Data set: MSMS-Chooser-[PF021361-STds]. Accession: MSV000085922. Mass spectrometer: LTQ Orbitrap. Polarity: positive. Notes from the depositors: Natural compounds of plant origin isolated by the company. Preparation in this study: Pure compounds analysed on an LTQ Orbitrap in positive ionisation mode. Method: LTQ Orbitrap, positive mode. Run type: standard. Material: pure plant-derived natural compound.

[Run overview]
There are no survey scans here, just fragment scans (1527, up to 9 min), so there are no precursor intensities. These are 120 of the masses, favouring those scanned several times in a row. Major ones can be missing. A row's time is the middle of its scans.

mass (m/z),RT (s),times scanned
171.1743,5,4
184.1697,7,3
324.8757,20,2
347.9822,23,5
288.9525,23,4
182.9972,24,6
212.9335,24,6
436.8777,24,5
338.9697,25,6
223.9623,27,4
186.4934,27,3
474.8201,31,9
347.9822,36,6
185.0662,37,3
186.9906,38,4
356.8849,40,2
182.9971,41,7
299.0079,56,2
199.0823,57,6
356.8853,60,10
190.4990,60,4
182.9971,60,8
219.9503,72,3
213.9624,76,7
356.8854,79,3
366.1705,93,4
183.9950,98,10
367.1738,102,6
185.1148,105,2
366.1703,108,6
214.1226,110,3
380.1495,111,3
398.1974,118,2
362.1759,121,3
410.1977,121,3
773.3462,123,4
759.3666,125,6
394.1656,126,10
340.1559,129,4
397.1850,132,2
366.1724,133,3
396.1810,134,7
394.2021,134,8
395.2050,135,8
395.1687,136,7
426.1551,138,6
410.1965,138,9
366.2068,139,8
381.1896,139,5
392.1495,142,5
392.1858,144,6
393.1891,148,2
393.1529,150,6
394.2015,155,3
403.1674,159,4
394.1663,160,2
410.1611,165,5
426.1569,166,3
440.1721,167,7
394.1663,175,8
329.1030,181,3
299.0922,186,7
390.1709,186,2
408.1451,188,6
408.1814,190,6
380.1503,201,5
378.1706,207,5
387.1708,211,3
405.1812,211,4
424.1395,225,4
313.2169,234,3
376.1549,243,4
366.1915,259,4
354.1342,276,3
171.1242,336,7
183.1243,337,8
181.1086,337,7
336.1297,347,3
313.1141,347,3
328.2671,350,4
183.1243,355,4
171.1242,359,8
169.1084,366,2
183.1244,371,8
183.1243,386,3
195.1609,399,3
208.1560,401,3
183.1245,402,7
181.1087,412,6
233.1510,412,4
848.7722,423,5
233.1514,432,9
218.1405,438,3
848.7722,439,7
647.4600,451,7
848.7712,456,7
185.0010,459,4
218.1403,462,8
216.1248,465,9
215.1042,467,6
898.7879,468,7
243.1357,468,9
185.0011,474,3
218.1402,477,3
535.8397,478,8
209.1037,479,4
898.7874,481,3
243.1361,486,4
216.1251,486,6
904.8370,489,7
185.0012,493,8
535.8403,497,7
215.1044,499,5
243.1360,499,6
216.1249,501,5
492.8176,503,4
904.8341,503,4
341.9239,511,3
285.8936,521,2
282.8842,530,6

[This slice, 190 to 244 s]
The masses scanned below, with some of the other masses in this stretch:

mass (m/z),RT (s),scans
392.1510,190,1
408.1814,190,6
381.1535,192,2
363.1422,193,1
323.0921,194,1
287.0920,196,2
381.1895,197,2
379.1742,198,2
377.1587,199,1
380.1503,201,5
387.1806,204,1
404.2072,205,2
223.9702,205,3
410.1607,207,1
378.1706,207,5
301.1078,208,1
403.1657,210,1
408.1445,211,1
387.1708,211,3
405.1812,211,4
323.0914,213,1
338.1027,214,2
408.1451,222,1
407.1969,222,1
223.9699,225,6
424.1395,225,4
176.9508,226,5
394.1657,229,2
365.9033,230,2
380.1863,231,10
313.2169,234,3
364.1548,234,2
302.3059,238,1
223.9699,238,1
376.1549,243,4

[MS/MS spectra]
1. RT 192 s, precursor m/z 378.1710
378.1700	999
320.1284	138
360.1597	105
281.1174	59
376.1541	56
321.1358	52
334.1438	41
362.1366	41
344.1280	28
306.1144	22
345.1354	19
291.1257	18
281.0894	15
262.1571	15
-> Composition C23H24NO4+; not identified further. Class: Phenanthrenes and derivatives.
Assigned peaks:
- 378.1700: precursor
- 362.1366: C22H20NO4+ (loss of CH4)
- 360.1597: C23H22NO3+ (loss of H2O)
- 344.1280: C22H18NO3+
- 334.1438: C21H20NO3+ (loss of C2H4O)
- 320.1284: C20H18NO3+ (loss of C3H6O)
- 306.1144: C19H16NO3+ (loss of C4H8O)
- 281.1174: C18H17O3+ (loss of C5H7NO)

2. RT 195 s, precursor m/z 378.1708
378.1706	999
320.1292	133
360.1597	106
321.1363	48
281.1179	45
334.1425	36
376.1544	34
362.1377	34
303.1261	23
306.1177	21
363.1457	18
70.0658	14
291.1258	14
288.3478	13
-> Likely formula C23H23NO4 ([M+H]+, ion C23H24NO4+). Class: Phenanthrenes and derivatives.
Assigned peaks:
- 378.1706: precursor
- 362.1377: C22H20NO4+ (loss of CH4)
- 360.1597: C23H22NO3+ (loss of H2O)
- 334.1425: C21H20NO3+ (loss of C2H4O)
- 320.1292: C20H18NO3+ (loss of C3H6O)
- 281.1179: C18H17O3+ (loss of C5H7NO)
- 70.0658: C4H8N+

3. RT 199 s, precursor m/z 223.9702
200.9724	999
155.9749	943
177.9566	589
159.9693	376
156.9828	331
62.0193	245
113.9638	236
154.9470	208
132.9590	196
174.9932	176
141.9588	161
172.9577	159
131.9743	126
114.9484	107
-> Likely inorganic or metal-containing ion.

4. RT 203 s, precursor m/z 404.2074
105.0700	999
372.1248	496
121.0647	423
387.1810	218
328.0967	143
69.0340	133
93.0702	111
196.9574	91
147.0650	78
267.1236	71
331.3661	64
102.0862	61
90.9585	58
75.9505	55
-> Likely formula C22H26O6 ([M+NH4]+, ion C22H30NO6+).
Assigned peaks:
- 387.1810: C22H27O6+ (loss of NH3)
- 267.1236: C14H19O5+ (loss of C8H11NO)
- 147.0650: C6H11O4+
- 121.0647: C8H9O+
- 105.0700: C8H9+
- 93.0702: C7H9+
- 69.0340: C4H5O+
Structure candidates for C22H26O6 [M+NH4]+, most likely first:
- Cc1ccc(C2OC3COC(c4ccc(C)cc4)OC3C(C(O)CO)O2)cc1 0.35
- Cc1ccc(C2OCC(C3OC(c4ccc(C)cc4)OC3C(O)CO)O2)cc1 0.05
- Cc1ccc(C2OCC(C(O)C(O)C3COC(c4ccc(C)cc4)O3)O2)cc1 0.04
- CC1(c2ccccc2)OC2COC(C)(c3ccccc3)OC2C(C(O)CO)O1 0.04
- not listed 0.52

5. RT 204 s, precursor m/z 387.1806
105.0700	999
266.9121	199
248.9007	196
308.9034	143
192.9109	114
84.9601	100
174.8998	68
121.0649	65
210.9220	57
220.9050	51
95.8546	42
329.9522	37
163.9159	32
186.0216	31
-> Comes out with scan 4, and together they fit one molecule, C22H26O6, as [M+NH4]+ there and [M+H]+ here. Tentatively Cc1ccc(C2OC3COC(c4ccc(C)cc4)OC3C(C(O)CO)O2)cc1 (C22H26O6, [M+H]+).
Assigned peaks:
- 121.0649: C8H9O+
- 105.0700: C8H9+
Structure candidates for C22H26O6 [M+H]+, most likely first:
- Cc1ccc(C2OC3COC(c4ccc(C)cc4)OC3C(C(O)CO)O2)cc1 0.66
- not listed 0.34

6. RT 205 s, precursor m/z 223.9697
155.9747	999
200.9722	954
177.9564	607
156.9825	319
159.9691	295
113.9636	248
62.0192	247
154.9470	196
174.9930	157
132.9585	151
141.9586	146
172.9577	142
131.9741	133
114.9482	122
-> Likely inorganic or metal-containing ion.

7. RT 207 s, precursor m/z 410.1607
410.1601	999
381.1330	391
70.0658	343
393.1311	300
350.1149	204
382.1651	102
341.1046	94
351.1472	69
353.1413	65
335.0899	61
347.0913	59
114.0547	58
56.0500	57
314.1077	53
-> Mass differences fit CO to 382.1651. Low-mass fragments fit 70.0658 C4H8N+, 56.0500 C3H6N+. Candidate ion formulas, none certain: C21H26ClN3NaO2+, score 0.13. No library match.

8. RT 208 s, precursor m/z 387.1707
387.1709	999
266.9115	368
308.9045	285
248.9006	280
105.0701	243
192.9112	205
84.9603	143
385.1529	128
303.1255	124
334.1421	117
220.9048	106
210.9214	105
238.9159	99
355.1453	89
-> Mass differences fit CH4O to 355.1453. Low-mass fragments fit 105.0701 C8H9+. Formula: undetermined. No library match.

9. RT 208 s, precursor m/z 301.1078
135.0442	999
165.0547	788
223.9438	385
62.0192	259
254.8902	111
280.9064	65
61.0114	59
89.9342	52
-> Likely formula C17H16O5 ([M+H]+, ion C17H17O5+).
Assigned peaks:
- 165.0547: C9H9O3+ (loss of C8H8O2)
- 135.0442: C8H7O2+ (loss of C9H10O3)
Structure candidates for C17H16O5 [M+H]+, most likely first:
- 2-(1,3-benzodioxol-5-yl)-1-(3,4-dimethoxyphenyl)ethanone, COc1ccc(C(=O)Cc2ccc3c(c2)OCO3)cc1OC 0.20
- 1-(3,4-dimethoxyphenyl)-2-(4-methoxyphenyl)ethane-1,2-dione, COc1ccc(C(=O)C(=O)c2ccc(OC)c(OC)c2)cc1 0.04
- not listed 0.76

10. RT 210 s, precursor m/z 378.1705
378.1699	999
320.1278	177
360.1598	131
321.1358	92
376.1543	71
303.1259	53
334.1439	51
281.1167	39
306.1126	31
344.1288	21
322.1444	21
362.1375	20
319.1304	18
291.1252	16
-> Likely formula C23H23NO4 ([M+H]+, ion C23H24NO4+).
Assigned peaks:
- 378.1699: precursor
- 362.1375: C22H20NO4+ (loss of CH4)
- 360.1598: C23H22NO3+ (loss of H2O)
- 344.1288: C22H18NO3+
- 334.1439: C21H20NO3+ (loss of C2H4O)
- 322.1444: C20H20NO3+ (loss of C3H4O)
- 320.1278: C20H18NO3+ (loss of C3H6O)
- 319.1304: C21H19O3+ (loss of C2H5NO)
- 306.1126: C19H16NO3+ (loss of C4H8O)
- 281.1167: C18H17O3+ (loss of C5H7NO)

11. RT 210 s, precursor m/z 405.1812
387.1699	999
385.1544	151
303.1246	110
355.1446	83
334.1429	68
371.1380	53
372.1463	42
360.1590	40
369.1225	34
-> Mass differences fit H2O to 387.1699. Candidate ion formulas, none certain: C24H25N2O4+, score 0.66. If right, neutral C24H24N2O4, [M+H]+. Under C24H25N2O4+: peaks explained: 387.1699 C24H23N2O3+, 371.1380 C23H19N2O3+, 360.1590 C23H22NO3+, 355.1446 C23H19N2O2+, 334.1429 C21H20NO3+. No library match.

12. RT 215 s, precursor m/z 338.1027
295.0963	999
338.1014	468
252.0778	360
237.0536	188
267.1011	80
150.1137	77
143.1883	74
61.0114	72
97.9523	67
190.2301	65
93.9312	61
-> Mass differences fit HNCO to 295.0963. Candidate ion formulas, none certain: C19H16NO5+, score 0.69; C11H20N3O7S+, score 0.09. Under C19H16NO5+: assigned product ions: 295.0963 C18H15O4+, 267.1011 C17H15O3+, 237.0536 C15H9O3+. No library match.

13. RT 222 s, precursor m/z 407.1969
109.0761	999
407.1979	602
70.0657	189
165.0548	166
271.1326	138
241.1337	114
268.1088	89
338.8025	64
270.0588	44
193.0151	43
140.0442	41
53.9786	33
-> Candidate ion formulas, none certain: C24H27N2O4+, score 0.61. If right, neutral C24H26N2O4, [M+H]+. Under C24H27N2O4+: assigned product ions: 271.1326 C17H19O3+, 241.1337 C15H17N2O+, 165.0548 C9H9O3+, 109.0761 C6H9N2+, 70.0657 C4H8N+. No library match.

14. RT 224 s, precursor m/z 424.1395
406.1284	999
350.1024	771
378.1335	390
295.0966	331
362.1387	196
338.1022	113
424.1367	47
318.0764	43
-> Likely formula C23H21NO7 ([M+H]+, ion C23H22NO7+).
Assigned peaks:
- 424.1367: precursor
- 406.1284: C23H20NO6+ (loss of H2O)
- 378.1335: C22H20NO5+ (loss of CH2O2)
- 362.1387: C22H20NO4+ (loss of CH2O3)
- 350.1024: C20H16NO5+ (loss of C3H6O2)
- 338.1022: C19H16NO5+ (loss of C4H6O2)
- 318.0764: C19H12NO4+ (loss of C4H10O3)
- 295.0966: C18H15O4+ (loss of C5H7NO3)

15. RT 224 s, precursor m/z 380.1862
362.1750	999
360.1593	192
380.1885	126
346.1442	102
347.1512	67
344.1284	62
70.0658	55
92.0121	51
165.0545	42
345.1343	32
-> Likely formula C23H25NO4 ([M+H]+, ion C23H26NO4+).
Assigned peaks:
- 380.1885: precursor
- 362.1750: C23H24NO3+ (loss of H2O)
- 346.1442: C22H20NO3+
- 165.0545: C9H9O3+
- 70.0658: C4H8N+
Structure candidates for C23H25NO4 [M+H]+, most likely first:
- Pergularinine, COc1ccc2c3c(c4cc(OC)c(OC)cc4c2c1)CN1CCCC1C3O 0.24
- COc1ccc2c3c(c4cc(OC)c(OC)cc4c2c1)C(O)C1CCCN1C3 0.12
- COc1cnc2c3c(c4cc(OC)c(OC)cc4c2c1)CC1CCCC1C3O 0.05
- not listed 0.59

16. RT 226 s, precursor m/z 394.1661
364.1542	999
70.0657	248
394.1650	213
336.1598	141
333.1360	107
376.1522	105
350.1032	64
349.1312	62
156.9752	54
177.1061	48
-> Formula only (level 4): ion C23H24NO5+; adduct uncertain.
Assigned peaks:
- 394.1650: precursor
- 376.1522: C23H22NO4+ (loss of H2O)
- 364.1542: C22H22NO4+ (loss of CH2O)
- 350.1032: C20H16NO5+ (loss of C3H8)
- 336.1598: C21H22NO3+ (loss of C2H2O2)
- 70.0657: C4H8N+

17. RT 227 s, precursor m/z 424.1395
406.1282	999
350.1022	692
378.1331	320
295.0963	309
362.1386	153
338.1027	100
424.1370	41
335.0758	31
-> Likely formula C23H21NO7 ([M+H]+, ion C23H22NO7+).
Assigned peaks:
- 424.1370: precursor
- 406.1282: C23H20NO6+ (loss of H2O)
- 378.1331: C22H20NO5+ (loss of CH2O2)
- 362.1386: C22H20NO4+ (loss of CH2O3)
- 350.1022: C20H16NO5+ (loss of C3H6O2)
- 338.1027: C19H16NO5+ (loss of C4H6O2)
- 295.0963: C18H15O4+ (loss of C5H7NO3)

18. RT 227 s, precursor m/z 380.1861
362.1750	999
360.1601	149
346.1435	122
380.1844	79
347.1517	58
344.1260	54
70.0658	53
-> Likely formula C23H25NO4 ([M+H]+, ion C23H26NO4+).
Assigned peaks:
- 380.1844: precursor
- 362.1750: C23H24NO3+ (loss of H2O)
- 346.1435: C22H20NO3+
- 70.0658: C4H8N+
Structure candidates for C23H25NO4 [M+H]+, most likely first:
- Pergularinine, COc1ccc2c3c(c4cc(OC)c(OC)cc4c2c1)CN1CCCC1C3O 0.24
- COc1ccc2c3c(c4cc(OC)c(OC)cc4c2c1)C(O)C1CCCN1C3 0.12
- COc1cnc2c3c(c4cc(OC)c(OC)cc4c2c1)CC1CCCC1C3O 0.05
- not listed 0.59

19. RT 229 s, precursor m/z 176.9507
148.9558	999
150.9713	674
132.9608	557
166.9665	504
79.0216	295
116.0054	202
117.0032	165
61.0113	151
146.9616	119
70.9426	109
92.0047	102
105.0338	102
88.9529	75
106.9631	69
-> Ion formula probably C6H3Cl2O2+. Some main peaks are unassigned, so the spectrum may be mixed.

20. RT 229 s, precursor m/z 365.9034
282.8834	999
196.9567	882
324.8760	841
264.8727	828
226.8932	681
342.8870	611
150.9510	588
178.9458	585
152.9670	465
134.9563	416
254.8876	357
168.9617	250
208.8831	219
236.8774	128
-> Likely inorganic or metal-containing ion.

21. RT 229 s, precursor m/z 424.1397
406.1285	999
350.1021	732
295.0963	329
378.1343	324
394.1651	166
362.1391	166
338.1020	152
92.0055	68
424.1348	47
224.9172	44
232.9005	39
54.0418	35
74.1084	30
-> Likely formula C23H21NO7 ([M+H]+, ion C23H22NO7+).
Assigned peaks:
- 424.1348: precursor
- 406.1285: C23H20NO6+ (loss of H2O)
- 378.1343: C22H20NO5+ (loss of CH2O2)
- 362.1391: C22H20NO4+ (loss of CH2O3)
- 350.1021: C20H16NO5+ (loss of C3H6O2)
- 338.1020: C19H16NO5+ (loss of C4H6O2)
- 295.0963: C18H15O4+ (loss of C5H7NO3)

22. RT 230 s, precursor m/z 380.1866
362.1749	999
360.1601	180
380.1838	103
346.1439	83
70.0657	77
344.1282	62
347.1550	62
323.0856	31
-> Likely formula C23H25NO4 ([M+H]+, ion C23H26NO4+).
Assigned peaks:
- 380.1838: precursor
- 362.1749: C23H24NO3+ (loss of H2O)
- 346.1439: C22H20NO3+
- 70.0657: C4H8N+
Structure candidates for C23H25NO4 [M+H]+, most likely first:
- Pergularinine, COc1ccc2c3c(c4cc(OC)c(OC)cc4c2c1)CN1CCCC1C3O 0.24
- COc1ccc2c3c(c4cc(OC)c(OC)cc4c2c1)C(O)C1CCCN1C3 0.12
- COc1cnc2c3c(c4cc(OC)c(OC)cc4c2c1)CC1CCCC1C3O 0.05
- not listed 0.59

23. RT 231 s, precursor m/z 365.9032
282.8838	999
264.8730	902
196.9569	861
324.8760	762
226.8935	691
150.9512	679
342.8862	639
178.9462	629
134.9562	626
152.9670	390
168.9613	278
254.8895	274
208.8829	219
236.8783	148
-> Likely inorganic or metal-containing ion.

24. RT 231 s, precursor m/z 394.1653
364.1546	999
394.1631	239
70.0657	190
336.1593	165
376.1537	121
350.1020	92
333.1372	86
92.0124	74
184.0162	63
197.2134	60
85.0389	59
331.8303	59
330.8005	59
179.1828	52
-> Mass differences fit H2O to 376.1537, CH2O to 364.1546. Low-mass fragments fit 85.0389 C3H5N2O+, 70.0657 C4H8N+. Candidate ion formulas, none certain: C15H28N3O7S+, score 0.23. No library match.

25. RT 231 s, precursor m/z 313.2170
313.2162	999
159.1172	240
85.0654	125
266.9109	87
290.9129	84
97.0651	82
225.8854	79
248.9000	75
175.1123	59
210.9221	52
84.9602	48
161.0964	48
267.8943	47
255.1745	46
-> Ion formula probably C21H29O2+.
Assigned peaks:
- 313.2162: precursor
- 255.1745: C18H23O+ (loss of C3H6O)
- 175.1123: C12H15O+ (loss of C9H14O)
- 161.0964: C11H13O+ (loss of C10H16O)
- 159.1172: C12H15+ (loss of C9H14O2)
- 97.0651: C6H9O+
- 85.0654: C5H9O+

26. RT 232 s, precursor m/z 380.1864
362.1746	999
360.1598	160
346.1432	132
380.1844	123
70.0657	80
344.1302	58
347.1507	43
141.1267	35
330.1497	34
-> Likely formula C23H25NO4 ([M+H]+, ion C23H26NO4+).
Assigned peaks:
- 380.1844: precursor
- 362.1746: C23H24NO3+ (loss of H2O)
- 346.1432: C22H20NO3+
- 70.0657: C4H8N+
Structure candidates for C23H25NO4 [M+H]+, most likely first:
- Pergularinine, COc1ccc2c3c(c4cc(OC)c(OC)cc4c2c1)CN1CCCC1C3O 0.24
- COc1ccc2c3c(c4cc(OC)c(OC)cc4c2c1)C(O)C1CCCN1C3 0.12
- COc1cnc2c3c(c4cc(OC)c(OC)cc4c2c1)CC1CCCC1C3O 0.05
- not listed 0.59

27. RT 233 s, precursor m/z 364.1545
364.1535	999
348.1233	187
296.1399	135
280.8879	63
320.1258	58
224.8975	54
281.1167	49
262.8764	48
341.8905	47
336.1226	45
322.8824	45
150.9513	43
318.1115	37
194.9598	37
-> Mass differences fit C2H4 to 336.1226, C2H6O to 318.1115. Formula: undetermined. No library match.

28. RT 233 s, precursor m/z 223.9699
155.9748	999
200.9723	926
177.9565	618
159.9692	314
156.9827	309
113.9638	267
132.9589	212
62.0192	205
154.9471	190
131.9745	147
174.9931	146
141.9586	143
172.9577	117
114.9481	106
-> Likely inorganic or metal-containing ion.

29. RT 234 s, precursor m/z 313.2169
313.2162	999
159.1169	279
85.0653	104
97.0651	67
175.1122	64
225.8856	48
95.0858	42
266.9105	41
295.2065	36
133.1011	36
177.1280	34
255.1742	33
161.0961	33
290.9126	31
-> Ion formula probably C21H29O2+.
Assigned peaks:
- 313.2162: precursor
- 295.2065: C21H27O+ (loss of H2O)
- 255.1742: C18H23O+ (loss of C3H6O)
- 177.1280: C12H17O+ (loss of C9H12O)
- 175.1122: C12H15O+ (loss of C9H14O)
- 161.0961: C11H13O+ (loss of C10H16O)
- 159.1169: C12H15+ (loss of C9H14O2)
- 133.1011: C10H13+ (loss of C11H16O2)
- 97.0651: C6H9O+
- 95.0858: C7H11+
- 85.0653: C5H9O+

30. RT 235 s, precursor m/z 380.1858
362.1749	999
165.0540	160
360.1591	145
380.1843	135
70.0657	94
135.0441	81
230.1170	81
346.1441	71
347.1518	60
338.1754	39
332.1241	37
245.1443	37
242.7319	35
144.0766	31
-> Likely formula C23H25NO4 ([M+H]+, ion C23H26NO4+).
Assigned peaks:
- 380.1843: precursor
- 362.1749: C23H24NO3+ (loss of H2O)
- 346.1441: C22H20NO3+
- 230.1170: C14H16NO2+ (loss of C9H10O2)
- 165.0540: C9H9O3+
- 135.0441: C8H7O2+
- 70.0657: C4H8N+
Structure candidates for C23H25NO4 [M+H]+, most likely first:
- Pergularinine, COc1ccc2c3c(c4cc(OC)c(OC)cc4c2c1)CN1CCCC1C3O 0.23
- COc1ccc2c3c(c4cc(OC)c(OC)cc4c2c1)C(O)C1CCCN1C3 0.12
- COc1cnc2c3c(c4cc(OC)c(OC)cc4c2c1)CC1CCCC1C3O 0.05
- not listed 0.60

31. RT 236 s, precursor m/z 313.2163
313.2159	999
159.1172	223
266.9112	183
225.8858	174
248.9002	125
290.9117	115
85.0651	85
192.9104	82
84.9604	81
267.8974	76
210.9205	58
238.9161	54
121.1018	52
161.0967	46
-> Ion formula probably C21H29O2+.

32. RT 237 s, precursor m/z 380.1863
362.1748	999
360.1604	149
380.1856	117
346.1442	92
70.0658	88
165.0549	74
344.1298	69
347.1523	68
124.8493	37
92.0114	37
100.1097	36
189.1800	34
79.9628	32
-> Likely formula C23H25NO4 ([M+H]+, ion C23H26NO4+).
Assigned peaks:
- 380.1856: precursor
- 362.1748: C23H24NO3+ (loss of H2O)
- 346.1442: C22H20NO3+
- 165.0549: C9H9O3+
- 70.0658: C4H8N+
Structure candidates for C23H25NO4 [M+H]+, most likely first:
- Pergularinine, COc1ccc2c3c(c4cc(OC)c(OC)cc4c2c1)CN1CCCC1C3O 0.24
- COc1ccc2c3c(c4cc(OC)c(OC)cc4c2c1)C(O)C1CCCN1C3 0.12
- COc1cnc2c3c(c4cc(OC)c(OC)cc4c2c1)CC1CCCC1C3O 0.05
- not listed 0.59

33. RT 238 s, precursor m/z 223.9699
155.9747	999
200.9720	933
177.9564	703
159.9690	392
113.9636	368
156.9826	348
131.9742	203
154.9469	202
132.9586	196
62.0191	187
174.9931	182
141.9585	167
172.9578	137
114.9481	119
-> Likely inorganic or metal-containing ion.

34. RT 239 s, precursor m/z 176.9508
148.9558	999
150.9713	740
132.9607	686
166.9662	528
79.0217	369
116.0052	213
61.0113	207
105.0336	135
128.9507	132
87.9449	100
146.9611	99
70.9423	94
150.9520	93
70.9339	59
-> Ion formula probably C6H3Cl2O2+. Some main peaks are unassigned, so the spectrum may be mixed.

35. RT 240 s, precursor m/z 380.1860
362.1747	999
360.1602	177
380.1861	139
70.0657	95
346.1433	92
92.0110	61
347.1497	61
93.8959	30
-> Likely formula C23H25NO4 ([M+H]+, ion C23H26NO4+).
Assigned peaks:
- 380.1861: precursor
- 362.1747: C23H24NO3+ (loss of H2O)
- 346.1433: C22H20NO3+
- 70.0657: C4H8N+
Structure candidates for C23H25NO4 [M+H]+, most likely first:
- Pergularinine, COc1ccc2c3c(c4cc(OC)c(OC)cc4c2c1)CN1CCCC1C3O 0.24
- COc1ccc2c3c(c4cc(OC)c(OC)cc4c2c1)C(O)C1CCCN1C3 0.12
- COc1cnc2c3c(c4cc(OC)c(OC)cc4c2c1)CC1CCCC1C3O 0.05
- not listed 0.59

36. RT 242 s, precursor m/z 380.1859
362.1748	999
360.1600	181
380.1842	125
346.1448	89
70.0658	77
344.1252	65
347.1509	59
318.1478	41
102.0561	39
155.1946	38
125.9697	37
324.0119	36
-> Likely formula C23H25NO4 ([M+H]+, ion C23H26NO4+).
Assigned peaks:
- 380.1842: precursor
- 362.1748: C23H24NO3+ (loss of H2O)
- 346.1448: C22H20NO3+
- 318.1478: C21H20NO2+ (loss of C2H6O2)
- 70.0658: C4H8N+
Structure candidates for C23H25NO4 [M+H]+, most likely first:
- Pergularinine, COc1ccc2c3c(c4cc(OC)c(OC)cc4c2c1)CN1CCCC1C3O 0.24
- COc1ccc2c3c(c4cc(OC)c(OC)cc4c2c1)C(O)C1CCCN1C3 0.12
- COc1cnc2c3c(c4cc(OC)c(OC)cc4c2c1)CC1CCCC1C3O 0.05
- not listed 0.59

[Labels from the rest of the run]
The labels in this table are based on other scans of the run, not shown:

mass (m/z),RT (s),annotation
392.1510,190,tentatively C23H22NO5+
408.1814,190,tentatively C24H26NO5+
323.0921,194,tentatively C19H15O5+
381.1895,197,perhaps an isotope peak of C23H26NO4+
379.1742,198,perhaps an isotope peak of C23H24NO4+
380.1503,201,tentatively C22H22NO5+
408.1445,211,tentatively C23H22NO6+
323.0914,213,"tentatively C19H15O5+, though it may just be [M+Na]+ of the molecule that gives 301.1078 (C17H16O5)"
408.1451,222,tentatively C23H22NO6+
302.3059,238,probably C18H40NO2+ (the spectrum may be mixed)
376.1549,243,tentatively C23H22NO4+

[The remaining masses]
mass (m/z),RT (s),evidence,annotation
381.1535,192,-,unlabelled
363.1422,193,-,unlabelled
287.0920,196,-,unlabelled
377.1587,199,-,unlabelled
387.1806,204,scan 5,"tentatively Cc1ccc(C2OC3COC(c4ccc(C)cc4)OC3C(C(O)CO)O2)cc1, C22H26O6 [M+H]+"
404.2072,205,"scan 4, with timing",probably [M+NH4]+ of the molecule that gives 387.1806 (C22H26O6)
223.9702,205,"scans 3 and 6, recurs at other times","probably an inorganic or metal-containing ion (perhaps background, or a peak's tail)"
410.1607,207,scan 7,unlabelled
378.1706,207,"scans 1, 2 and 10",probably C23H23NO4 [M+H]+
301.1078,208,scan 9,probably C17H16O5 [M+H]+
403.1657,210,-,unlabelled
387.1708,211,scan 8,unlabelled
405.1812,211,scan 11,unlabelled
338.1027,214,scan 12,unlabelled
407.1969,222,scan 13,unlabelled
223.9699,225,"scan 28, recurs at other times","probably an inorganic or metal-containing ion (perhaps background, or a peak's tail)"
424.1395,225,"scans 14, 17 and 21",probably C23H21NO7 [M+H]+
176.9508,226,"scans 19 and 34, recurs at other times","tentatively C6H3Cl2O2+ (the spectrum may be mixed) (perhaps background, or a peak's tail)"
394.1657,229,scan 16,C23H24NO5+
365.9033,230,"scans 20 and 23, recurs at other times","probably an inorganic or metal-containing ion (perhaps background, or a peak's tail)"
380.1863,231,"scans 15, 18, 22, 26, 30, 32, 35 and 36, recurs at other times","probably C23H25NO4 [M+H]+ (perhaps background, or a peak's tail)"
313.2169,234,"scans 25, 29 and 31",tentatively C21H29O2+
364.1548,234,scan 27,unlabelled
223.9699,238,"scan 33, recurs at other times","probably an inorganic or metal-containing ion (perhaps background, or a peak's tail)"

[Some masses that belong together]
- At 204 s, 2 masses probably come from one molecule, tentatively Cc1ccc(C2OC3COC(c4ccc(C)cc4)OC3C(C(O)CO)O2)cc1 (C22H26O6): 387.1806 [M+H]+ and 404.2072 [M+NH4]+.